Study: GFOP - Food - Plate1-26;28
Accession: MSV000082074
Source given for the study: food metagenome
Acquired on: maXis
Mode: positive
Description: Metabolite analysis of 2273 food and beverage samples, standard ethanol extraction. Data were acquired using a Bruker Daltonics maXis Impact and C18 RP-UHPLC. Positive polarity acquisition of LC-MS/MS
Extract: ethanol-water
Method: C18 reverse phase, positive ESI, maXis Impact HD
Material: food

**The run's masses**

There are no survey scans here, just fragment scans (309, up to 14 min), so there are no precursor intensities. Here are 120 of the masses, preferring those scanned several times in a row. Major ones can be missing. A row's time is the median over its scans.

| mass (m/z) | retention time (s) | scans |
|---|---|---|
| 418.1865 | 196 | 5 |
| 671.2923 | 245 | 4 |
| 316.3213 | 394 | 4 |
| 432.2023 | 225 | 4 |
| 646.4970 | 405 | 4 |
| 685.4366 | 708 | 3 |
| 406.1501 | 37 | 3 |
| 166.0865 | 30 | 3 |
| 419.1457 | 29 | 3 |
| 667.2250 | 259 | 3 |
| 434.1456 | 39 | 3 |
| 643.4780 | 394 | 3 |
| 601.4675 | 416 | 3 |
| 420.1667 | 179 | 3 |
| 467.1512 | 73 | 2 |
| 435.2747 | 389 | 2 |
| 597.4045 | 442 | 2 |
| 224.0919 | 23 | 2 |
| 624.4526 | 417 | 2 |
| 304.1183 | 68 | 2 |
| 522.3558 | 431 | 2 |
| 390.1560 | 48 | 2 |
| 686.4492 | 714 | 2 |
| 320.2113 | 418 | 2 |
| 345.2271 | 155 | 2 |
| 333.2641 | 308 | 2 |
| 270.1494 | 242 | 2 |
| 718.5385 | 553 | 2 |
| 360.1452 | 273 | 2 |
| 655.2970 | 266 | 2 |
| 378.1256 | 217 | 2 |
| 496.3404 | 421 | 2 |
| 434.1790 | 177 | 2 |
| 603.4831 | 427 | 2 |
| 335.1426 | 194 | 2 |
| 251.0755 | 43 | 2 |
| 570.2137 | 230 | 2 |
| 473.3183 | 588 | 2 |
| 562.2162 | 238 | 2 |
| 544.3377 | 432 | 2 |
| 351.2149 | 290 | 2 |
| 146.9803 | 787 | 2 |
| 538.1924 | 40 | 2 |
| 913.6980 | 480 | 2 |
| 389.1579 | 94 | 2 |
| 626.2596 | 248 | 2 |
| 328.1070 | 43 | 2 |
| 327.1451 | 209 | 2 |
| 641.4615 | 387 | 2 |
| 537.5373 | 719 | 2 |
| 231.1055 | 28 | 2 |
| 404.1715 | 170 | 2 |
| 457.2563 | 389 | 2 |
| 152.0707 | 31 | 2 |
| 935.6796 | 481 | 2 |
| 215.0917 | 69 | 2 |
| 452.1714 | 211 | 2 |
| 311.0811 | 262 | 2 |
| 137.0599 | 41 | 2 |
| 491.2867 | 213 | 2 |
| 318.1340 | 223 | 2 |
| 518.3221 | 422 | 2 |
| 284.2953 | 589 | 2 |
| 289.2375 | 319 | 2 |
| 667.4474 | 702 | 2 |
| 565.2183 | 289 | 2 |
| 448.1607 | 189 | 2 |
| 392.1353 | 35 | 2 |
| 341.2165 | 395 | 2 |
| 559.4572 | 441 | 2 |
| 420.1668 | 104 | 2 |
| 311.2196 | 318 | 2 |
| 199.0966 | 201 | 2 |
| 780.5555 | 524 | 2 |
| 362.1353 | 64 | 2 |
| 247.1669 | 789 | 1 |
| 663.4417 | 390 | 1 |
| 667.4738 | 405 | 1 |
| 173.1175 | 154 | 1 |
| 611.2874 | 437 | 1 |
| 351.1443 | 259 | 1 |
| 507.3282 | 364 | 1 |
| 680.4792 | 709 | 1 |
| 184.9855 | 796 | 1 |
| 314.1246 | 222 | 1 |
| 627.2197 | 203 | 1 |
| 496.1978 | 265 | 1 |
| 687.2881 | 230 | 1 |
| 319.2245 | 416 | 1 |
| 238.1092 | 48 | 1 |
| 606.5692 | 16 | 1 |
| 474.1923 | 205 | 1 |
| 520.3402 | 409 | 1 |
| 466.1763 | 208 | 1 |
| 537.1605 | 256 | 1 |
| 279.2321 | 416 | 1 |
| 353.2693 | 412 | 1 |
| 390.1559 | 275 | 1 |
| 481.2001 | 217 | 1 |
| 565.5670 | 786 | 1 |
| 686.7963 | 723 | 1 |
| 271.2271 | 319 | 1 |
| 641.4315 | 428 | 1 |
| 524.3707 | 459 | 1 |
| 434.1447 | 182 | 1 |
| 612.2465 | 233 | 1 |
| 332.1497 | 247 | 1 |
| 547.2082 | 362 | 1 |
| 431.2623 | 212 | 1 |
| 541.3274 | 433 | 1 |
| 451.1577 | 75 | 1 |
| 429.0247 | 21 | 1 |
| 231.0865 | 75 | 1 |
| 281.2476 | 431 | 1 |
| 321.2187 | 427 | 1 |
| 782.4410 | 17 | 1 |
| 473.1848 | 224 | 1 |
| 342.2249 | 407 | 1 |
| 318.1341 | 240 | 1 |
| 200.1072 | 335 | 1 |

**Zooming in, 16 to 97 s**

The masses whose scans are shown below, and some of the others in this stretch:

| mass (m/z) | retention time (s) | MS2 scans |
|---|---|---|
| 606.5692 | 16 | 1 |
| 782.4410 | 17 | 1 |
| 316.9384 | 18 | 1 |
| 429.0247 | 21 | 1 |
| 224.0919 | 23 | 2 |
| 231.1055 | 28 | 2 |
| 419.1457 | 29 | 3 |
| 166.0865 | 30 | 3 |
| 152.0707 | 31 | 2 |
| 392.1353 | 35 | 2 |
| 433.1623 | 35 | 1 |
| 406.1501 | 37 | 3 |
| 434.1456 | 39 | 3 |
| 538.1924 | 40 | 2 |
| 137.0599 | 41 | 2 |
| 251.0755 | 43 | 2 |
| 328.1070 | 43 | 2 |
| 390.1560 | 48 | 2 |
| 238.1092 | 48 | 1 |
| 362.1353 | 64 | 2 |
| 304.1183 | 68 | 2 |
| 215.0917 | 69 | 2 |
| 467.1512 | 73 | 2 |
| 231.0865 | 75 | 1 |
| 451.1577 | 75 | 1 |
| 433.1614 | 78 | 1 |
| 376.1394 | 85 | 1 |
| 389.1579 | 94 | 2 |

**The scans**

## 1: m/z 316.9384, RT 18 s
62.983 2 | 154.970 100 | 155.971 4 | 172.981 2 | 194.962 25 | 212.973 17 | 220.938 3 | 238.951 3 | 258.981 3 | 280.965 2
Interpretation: Likely inorganic or metal-containing ion. (p = 0.80)

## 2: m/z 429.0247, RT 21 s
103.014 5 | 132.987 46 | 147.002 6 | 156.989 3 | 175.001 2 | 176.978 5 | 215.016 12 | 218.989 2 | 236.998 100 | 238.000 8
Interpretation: Tentative formulas, best first: C10H18N2NaO11S2+ 0.17.

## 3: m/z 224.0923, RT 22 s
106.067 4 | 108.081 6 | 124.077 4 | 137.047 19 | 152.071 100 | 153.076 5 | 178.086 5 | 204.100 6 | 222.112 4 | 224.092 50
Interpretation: Ion formula C11H14NO4+; adduct and structure open. (p = 0.99).
Peak assignments: 224.092 = precursor | 178.086 = C10H12NO2+ | 152.071 = C8H10NO2+ | 137.047 = C7H7NO2+• | 108.081 = C7H10N+

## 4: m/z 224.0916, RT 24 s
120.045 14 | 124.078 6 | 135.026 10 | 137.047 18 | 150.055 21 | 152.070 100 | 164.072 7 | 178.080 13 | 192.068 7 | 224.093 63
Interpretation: Ion formula C11H14NO4+; adduct and structure open. (p = 0.99).
Peak assignments: 224.093 = precursor | 164.072 = C9H10NO2+ | 152.070 = C8H10NO2+ | 150.055 = C8H8NO2+ | 137.047 = C7H7NO2+• | 120.045 = C7H6NO+

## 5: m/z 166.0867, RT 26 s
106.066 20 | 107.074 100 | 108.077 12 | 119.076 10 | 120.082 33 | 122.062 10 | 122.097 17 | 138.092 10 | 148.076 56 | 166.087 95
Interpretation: Likely formula C9H11NO2 ([M+H]+, ion C9H12NO2+). (p = 0.98).
Peak assignments: 166.087 = precursor | 148.076 = C9H10NO+ | 138.092 = C8H12NO+ | 122.097 = C8H12N+ | 107.074 = C7H9N+• | 106.066 = C7H8N+

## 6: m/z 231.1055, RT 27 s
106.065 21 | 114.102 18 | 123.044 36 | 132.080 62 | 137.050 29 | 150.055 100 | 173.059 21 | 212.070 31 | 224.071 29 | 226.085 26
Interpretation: Unknown.

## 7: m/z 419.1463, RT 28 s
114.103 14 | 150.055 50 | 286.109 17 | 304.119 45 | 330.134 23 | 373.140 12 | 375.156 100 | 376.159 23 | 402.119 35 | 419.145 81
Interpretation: Precursor loses NH3 to 402.119, CO2 to 375.156. Low-mass fragments fit 114.103 C5H12N3+. Tentative formulas, best first: C21H19N6O4+ 0.33.

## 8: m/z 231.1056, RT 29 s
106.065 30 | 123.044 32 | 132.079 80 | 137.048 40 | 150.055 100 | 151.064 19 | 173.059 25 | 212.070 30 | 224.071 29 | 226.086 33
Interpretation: Unassigned.

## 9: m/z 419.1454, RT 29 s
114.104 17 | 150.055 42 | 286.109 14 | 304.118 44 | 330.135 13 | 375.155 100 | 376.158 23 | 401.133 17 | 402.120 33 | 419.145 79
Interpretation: Precursor loses NH3 to 402.120, CO2 to 375.155.

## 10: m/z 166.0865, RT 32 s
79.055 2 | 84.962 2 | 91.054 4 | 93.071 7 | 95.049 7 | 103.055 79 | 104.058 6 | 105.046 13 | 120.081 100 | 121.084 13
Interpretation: C9H11NO2, seen as [M+H]+. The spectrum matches Phenylalanine, NC(Cc1ccccc1)C(=O)O (MSI level 2). Class: Organic acids and derivatives > Carboxylic acids and derivatives.
Peak assignments: 120.081 = C8H10N+ phenylalanine immonium | 103.055 = C8H7+ | 95.049 = C6H7O+ | 93.071 = C7H9+ from *Cc1ccccc1 | 91.054 = C7H7+ benzyl/tropylium | 79.055 = C6H7+ from *c1ccccc1

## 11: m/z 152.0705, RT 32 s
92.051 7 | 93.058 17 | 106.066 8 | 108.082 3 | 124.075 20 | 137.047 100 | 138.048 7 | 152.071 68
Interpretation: [M+H-H2O]+ of C8H11NO3; best candidate, uncertain: Norepinephrine, NCC(O)c1ccc(O)c(O)c1. (p = 0.61). Class: Phenols. A better scan would help confirm this.
Chance of each structure for C8H11NO3 [M+H-H2O]+: Norepinephrine, NCC(O)c1ccc(O)c(O)c1 (0.61) | not listed (0.39)
Peak assignments: 152.071 = precursor | 137.047 = C7H7NO2+• | 124.075 = C7H10NO+ | 106.066 = C7H8N+ | 93.058 = C6H7N+•

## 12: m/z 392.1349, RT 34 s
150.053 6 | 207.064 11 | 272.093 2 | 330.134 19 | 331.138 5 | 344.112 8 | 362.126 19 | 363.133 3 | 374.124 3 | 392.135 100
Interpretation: Likely formula C14H27NO8S ([M+Na]+, ion C14H27NNaO8S+). Another ion of the same compound would help confirm this. (p = 0.82).
Peak assignments: 392.135 = precursor | 374.124 = C14H25NNaO7S+ | 362.126 = C13H25NNaO7S+ | 330.134 = C13H25NNaO5S+ | 272.093 = C10H19NNaO4S+ | 150.053 = C6H9NNaO2+

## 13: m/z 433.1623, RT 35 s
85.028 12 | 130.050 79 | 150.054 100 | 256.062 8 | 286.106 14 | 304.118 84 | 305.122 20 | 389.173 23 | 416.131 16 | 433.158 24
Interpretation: Precursor loses CO2 to 389.173. Low-mass fragments fit 130.050 C5H8NO3+, 85.028 C4H5O2+.

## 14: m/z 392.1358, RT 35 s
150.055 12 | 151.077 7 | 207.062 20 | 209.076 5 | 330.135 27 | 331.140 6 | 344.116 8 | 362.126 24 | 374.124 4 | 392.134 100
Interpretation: Likely formula C14H27NO8S ([M+Na]+, ion C14H27NNaO8S+). Another ion of the same compound would help confirm this. (p = 0.82).
Peak assignments: 392.134 = precursor | 374.124 = C14H25NNaO7S+ | 362.126 = C13H25NNaO7S+ | 344.116 = C13H23NNaO6S+ | 330.135 = C13H25NNaO5S+ | 150.055 = C8H8NO2+

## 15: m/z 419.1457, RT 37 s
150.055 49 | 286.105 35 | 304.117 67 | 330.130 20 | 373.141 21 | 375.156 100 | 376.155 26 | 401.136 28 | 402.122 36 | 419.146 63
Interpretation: Precursor loses H2O to 401.136, CO2 to 375.156, CH2O2 to 373.141.

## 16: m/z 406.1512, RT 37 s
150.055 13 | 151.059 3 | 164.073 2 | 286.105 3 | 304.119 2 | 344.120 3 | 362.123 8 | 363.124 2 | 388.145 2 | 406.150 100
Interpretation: Ion formula probably C21H20N5O4+.

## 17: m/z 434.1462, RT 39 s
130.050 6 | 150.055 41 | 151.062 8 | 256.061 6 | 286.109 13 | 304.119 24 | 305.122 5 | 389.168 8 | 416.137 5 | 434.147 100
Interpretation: Low-mass fragments fit 151.062 C6H7N4O+, 130.050 C5H8NO3+. Tentative formulas, best first: C22H20N5O5+ 0.42.

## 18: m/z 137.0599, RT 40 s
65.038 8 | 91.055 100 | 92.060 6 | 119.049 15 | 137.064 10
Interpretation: Likely formula C8H8O2 ([M+H]+, ion C8H9O2+). (p = 0.82).
Chance of each structure for C8H8O2 [M+H]+: 3,4-Dihydroxystyrene, C=Cc1ccc(O)c(O)c1 (0.16) | 2-hydroxy-3-methylcyclohepta-2,4,6-trien-1-one, Cc1ccccc(=O)c1O (0.04) | 2'-Hydroxyacetophenone, CC(=O)c1ccccc1O (0.03) | Phenylacetic acid, O=C(O)Cc1ccccc1 (0.03) | not listed (0.74)
Peak assignments: 119.049 = C8H7O+ | 91.055 = C7H7+ | 65.038 = C5H5+

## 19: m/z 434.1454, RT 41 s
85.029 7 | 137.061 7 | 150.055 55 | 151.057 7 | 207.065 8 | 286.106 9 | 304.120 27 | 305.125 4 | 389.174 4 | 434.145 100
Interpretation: Low-mass fragments fit 85.029 C4H5O2+.

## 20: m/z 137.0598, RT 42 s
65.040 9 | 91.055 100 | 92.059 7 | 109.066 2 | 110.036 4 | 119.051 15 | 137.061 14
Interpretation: Likely formula C8H8O2 ([M+H]+, ion C8H9O2+). (p = 0.82).
Chance of each structure for C8H8O2 [M+H]+: 3,4-Dihydroxystyrene, C=Cc1ccc(O)c(O)c1 (0.16) | 2-hydroxy-3-methylcyclohepta-2,4,6-trien-1-one, Cc1ccccc(=O)c1O (0.04) | 2'-Hydroxyacetophenone, CC(=O)c1ccccc1O (0.03) | Phenylacetic acid, O=C(O)Cc1ccccc1 (0.03) | not listed (0.74)
Peak assignments: 137.061 = precursor | 91.055 = C7H7+

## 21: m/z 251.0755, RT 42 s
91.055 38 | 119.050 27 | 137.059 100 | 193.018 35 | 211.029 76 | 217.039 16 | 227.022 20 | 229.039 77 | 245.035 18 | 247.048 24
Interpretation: Low-mass fragments fit 91.055 C7H7+. Possible markers: 91.055 (benzyl or tropylium).

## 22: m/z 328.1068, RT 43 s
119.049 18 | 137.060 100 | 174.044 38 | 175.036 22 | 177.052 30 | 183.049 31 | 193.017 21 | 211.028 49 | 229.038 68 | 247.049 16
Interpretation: Low-mass fragments fit 137.060 C8H9O2+.

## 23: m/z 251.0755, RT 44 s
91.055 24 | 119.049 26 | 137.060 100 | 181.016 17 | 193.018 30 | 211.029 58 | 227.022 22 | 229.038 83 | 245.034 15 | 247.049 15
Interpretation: Low-mass fragments fit 91.055 C7H7+. Possible markers: 91.055 (benzyl or tropylium).

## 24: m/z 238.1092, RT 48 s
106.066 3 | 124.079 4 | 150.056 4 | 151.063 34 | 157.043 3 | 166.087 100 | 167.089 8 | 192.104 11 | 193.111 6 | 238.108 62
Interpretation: Precursor loses CH2O2 to 192.104. Low-mass fragments fit 166.087 C9H12NO2+.

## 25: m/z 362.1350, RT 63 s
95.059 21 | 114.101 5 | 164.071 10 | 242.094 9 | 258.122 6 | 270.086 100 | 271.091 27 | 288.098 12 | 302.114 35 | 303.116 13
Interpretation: Likely formula C17H19N3O6 ([M+H]+, ion C17H20N3O6+). (p = 0.87).
Chance of each structure for C17H19N3O6 [M+H]+: CON=C(C)c1cccc(Oc2nc(OC)cc(OC)n2)c1C(=O)OC (0.18) | COC(=O)CC1(C(=O)OC)NC(c2cccnc2)C2C(=O)N(C)C(=O)C21 (0.03) | not listed (0.79)
Peak assignments: 302.114 = C15H16N3O4+ | 288.098 = C14H14N3O4+ | 270.086 = C11H14N2O6+• | 242.094 = C13H12N3O2+ | 164.071 = C9H10NO2+

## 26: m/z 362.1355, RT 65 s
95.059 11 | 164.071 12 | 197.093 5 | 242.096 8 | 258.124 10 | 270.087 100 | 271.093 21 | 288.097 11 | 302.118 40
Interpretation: Likely formula C17H19N3O6 ([M+H]+, ion C17H20N3O6+). (p = 0.87).
Chance of each structure for C17H19N3O6 [M+H]+: CON=C(C)c1cccc(Oc2nc(OC)cc(OC)n2)c1C(=O)OC (0.18) | COC(=O)CC1(C(=O)OC)NC(c2cccnc2)C2C(=O)N(C)C(=O)C21 (0.03) | not listed (0.79)
Peak assignments: 270.087 = C14H12N3O3+ | 258.124 = C14H16N3O2+ | 197.093 = C9H13N2O3+ | 164.071 = C9H10NO2+

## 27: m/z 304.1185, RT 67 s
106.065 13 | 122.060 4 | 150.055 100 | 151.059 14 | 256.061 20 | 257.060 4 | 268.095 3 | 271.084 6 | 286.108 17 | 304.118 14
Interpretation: Ion formula probably C16H18NO5+. (p = 0.66).
Peak assignments: 304.118 = precursor | 286.108 = C16H16NO4+ | 256.061 = C14H10NO4+ | 150.055 = C8H8NO2+ | 106.065 = C7H8N+

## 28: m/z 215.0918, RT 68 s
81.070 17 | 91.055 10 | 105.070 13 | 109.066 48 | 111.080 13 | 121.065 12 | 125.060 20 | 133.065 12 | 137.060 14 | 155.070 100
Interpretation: Likely formula C10H14O5 ([M+H]+, ion C10H15O5+). (p = 0.94).
Peak assignments: 155.070 = C8H11O3+ | 137.060 = C8H9O2+ | 133.065 = C9H9O+ | 125.060 = C7H9O2+ | 121.065 = C8H9O+ | 111.080 = C7H11O+ | 109.066 = C7H9O+ | 105.070 = C8H9+ | 91.055 = C7H7+ | 81.070 = C6H9+

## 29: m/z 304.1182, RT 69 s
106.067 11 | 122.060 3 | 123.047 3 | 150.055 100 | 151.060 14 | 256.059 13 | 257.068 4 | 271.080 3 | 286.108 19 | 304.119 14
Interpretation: Ion formula probably C16H18NO5+. (p = 0.66).
Peak assignments: 304.119 = precursor | 286.108 = C16H16NO4+ | 150.055 = C8H8NO2+

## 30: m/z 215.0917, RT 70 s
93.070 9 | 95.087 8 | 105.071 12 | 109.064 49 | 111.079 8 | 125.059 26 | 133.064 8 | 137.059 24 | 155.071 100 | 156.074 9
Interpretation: Likely formula C10H14O5 ([M+H]+, ion C10H15O5+). (p = 0.94).
Peak assignments: 155.071 = C8H11O3+ | 137.059 = C8H9O2+ | 133.064 = C9H9O+ | 125.059 = C7H9O2+ | 109.064 = C7H9O+ | 105.071 = C8H9+ | 95.087 = C7H11+ | 93.070 = C7H9+

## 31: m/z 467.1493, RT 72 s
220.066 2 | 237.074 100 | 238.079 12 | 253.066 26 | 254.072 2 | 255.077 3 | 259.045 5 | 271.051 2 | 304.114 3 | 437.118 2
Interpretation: Tentative formulas, best first: C21H27N2O8S+ 0.09.

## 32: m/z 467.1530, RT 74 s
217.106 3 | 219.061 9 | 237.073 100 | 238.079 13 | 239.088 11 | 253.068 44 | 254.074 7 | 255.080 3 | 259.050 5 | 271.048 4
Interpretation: No confident match or formula.

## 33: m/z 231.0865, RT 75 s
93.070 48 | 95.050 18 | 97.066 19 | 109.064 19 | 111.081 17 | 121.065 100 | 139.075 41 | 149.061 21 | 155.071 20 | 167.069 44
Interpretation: Likely formula C10H14O6 ([M+H]+, ion C10H15O6+). (p = 0.76).
Peak assignments: 155.071 = C8H11O3+ | 139.075 = C8H11O2+ | 121.065 = C8H9O+ | 111.081 = C7H11O+ | 109.064 = C7H9O+ | 97.066 = C6H9O+ | 95.050 = C6H7O+ | 93.070 = C7H9+

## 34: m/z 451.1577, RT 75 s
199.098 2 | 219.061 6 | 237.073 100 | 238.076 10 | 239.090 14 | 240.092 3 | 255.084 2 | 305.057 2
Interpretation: Ion formula C20H28NaO10+; adduct and structure open. (p = 0.95).
Peak assignments: 239.090 = C10H16NaO5+ | 237.073 = C10H14NaO5+

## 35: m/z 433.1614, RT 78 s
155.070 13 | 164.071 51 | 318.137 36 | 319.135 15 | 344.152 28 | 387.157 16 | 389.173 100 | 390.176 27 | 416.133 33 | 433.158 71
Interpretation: Precursor loses CO2 to 389.173, CH2O2 to 387.157. Low-mass fragments fit 155.070 C8H11O3+.

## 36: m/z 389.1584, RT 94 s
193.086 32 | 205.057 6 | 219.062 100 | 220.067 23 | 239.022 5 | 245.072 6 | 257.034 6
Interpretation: Ion formula probably C19H26NaO7+. (p = 0.61).
Peak assignments: 219.062 = C10H12NaO4+ | 193.086 = C11H13O3+

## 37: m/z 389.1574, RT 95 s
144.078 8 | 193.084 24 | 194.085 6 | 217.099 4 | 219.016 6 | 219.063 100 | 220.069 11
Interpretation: Ion formula probably C19H26NaO7+. (p = 0.61).
Peak assignments: 219.063 = C10H12NaO4+ | 193.084 = C9H14NaO3+

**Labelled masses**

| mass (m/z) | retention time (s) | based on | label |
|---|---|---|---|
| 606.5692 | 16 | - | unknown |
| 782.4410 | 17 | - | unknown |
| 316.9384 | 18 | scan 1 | probably an inorganic or metal-containing ion |
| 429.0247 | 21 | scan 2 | unknown |
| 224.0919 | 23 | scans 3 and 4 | C11H14NO4+ |
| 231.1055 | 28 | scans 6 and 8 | unknown |
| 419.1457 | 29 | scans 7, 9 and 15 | unknown |
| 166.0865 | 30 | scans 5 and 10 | putatively Phenylalanine, C9H11NO2 [M+H]+ |
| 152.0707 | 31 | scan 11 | tentatively Norepinephrine, C8H11NO3 [M+H-H2O]+ |
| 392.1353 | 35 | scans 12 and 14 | probably C14H27NO8S [M+Na]+ |
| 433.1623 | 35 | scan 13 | unknown |
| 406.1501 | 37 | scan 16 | tentatively C21H20N5O4+ |
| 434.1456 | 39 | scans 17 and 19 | unknown |
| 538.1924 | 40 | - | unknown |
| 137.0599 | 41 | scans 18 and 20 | probably C8H8O2 [M+H]+ |
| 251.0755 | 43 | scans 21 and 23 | unknown |
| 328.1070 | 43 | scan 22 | unknown |
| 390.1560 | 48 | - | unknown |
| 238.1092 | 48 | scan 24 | unknown |
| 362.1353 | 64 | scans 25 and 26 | probably C17H19N3O6 [M+H]+ |
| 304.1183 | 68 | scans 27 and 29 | tentatively C16H18NO5+ |
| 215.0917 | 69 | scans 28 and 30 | probably C10H14O5 [M+H]+ |
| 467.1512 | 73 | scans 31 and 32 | unknown |
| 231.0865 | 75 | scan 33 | probably C10H14O6 [M+H]+ |
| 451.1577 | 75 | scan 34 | C20H28NaO10+ |
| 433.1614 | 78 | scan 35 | unknown |
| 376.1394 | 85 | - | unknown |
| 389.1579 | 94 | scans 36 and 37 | tentatively C19H26NaO7+ |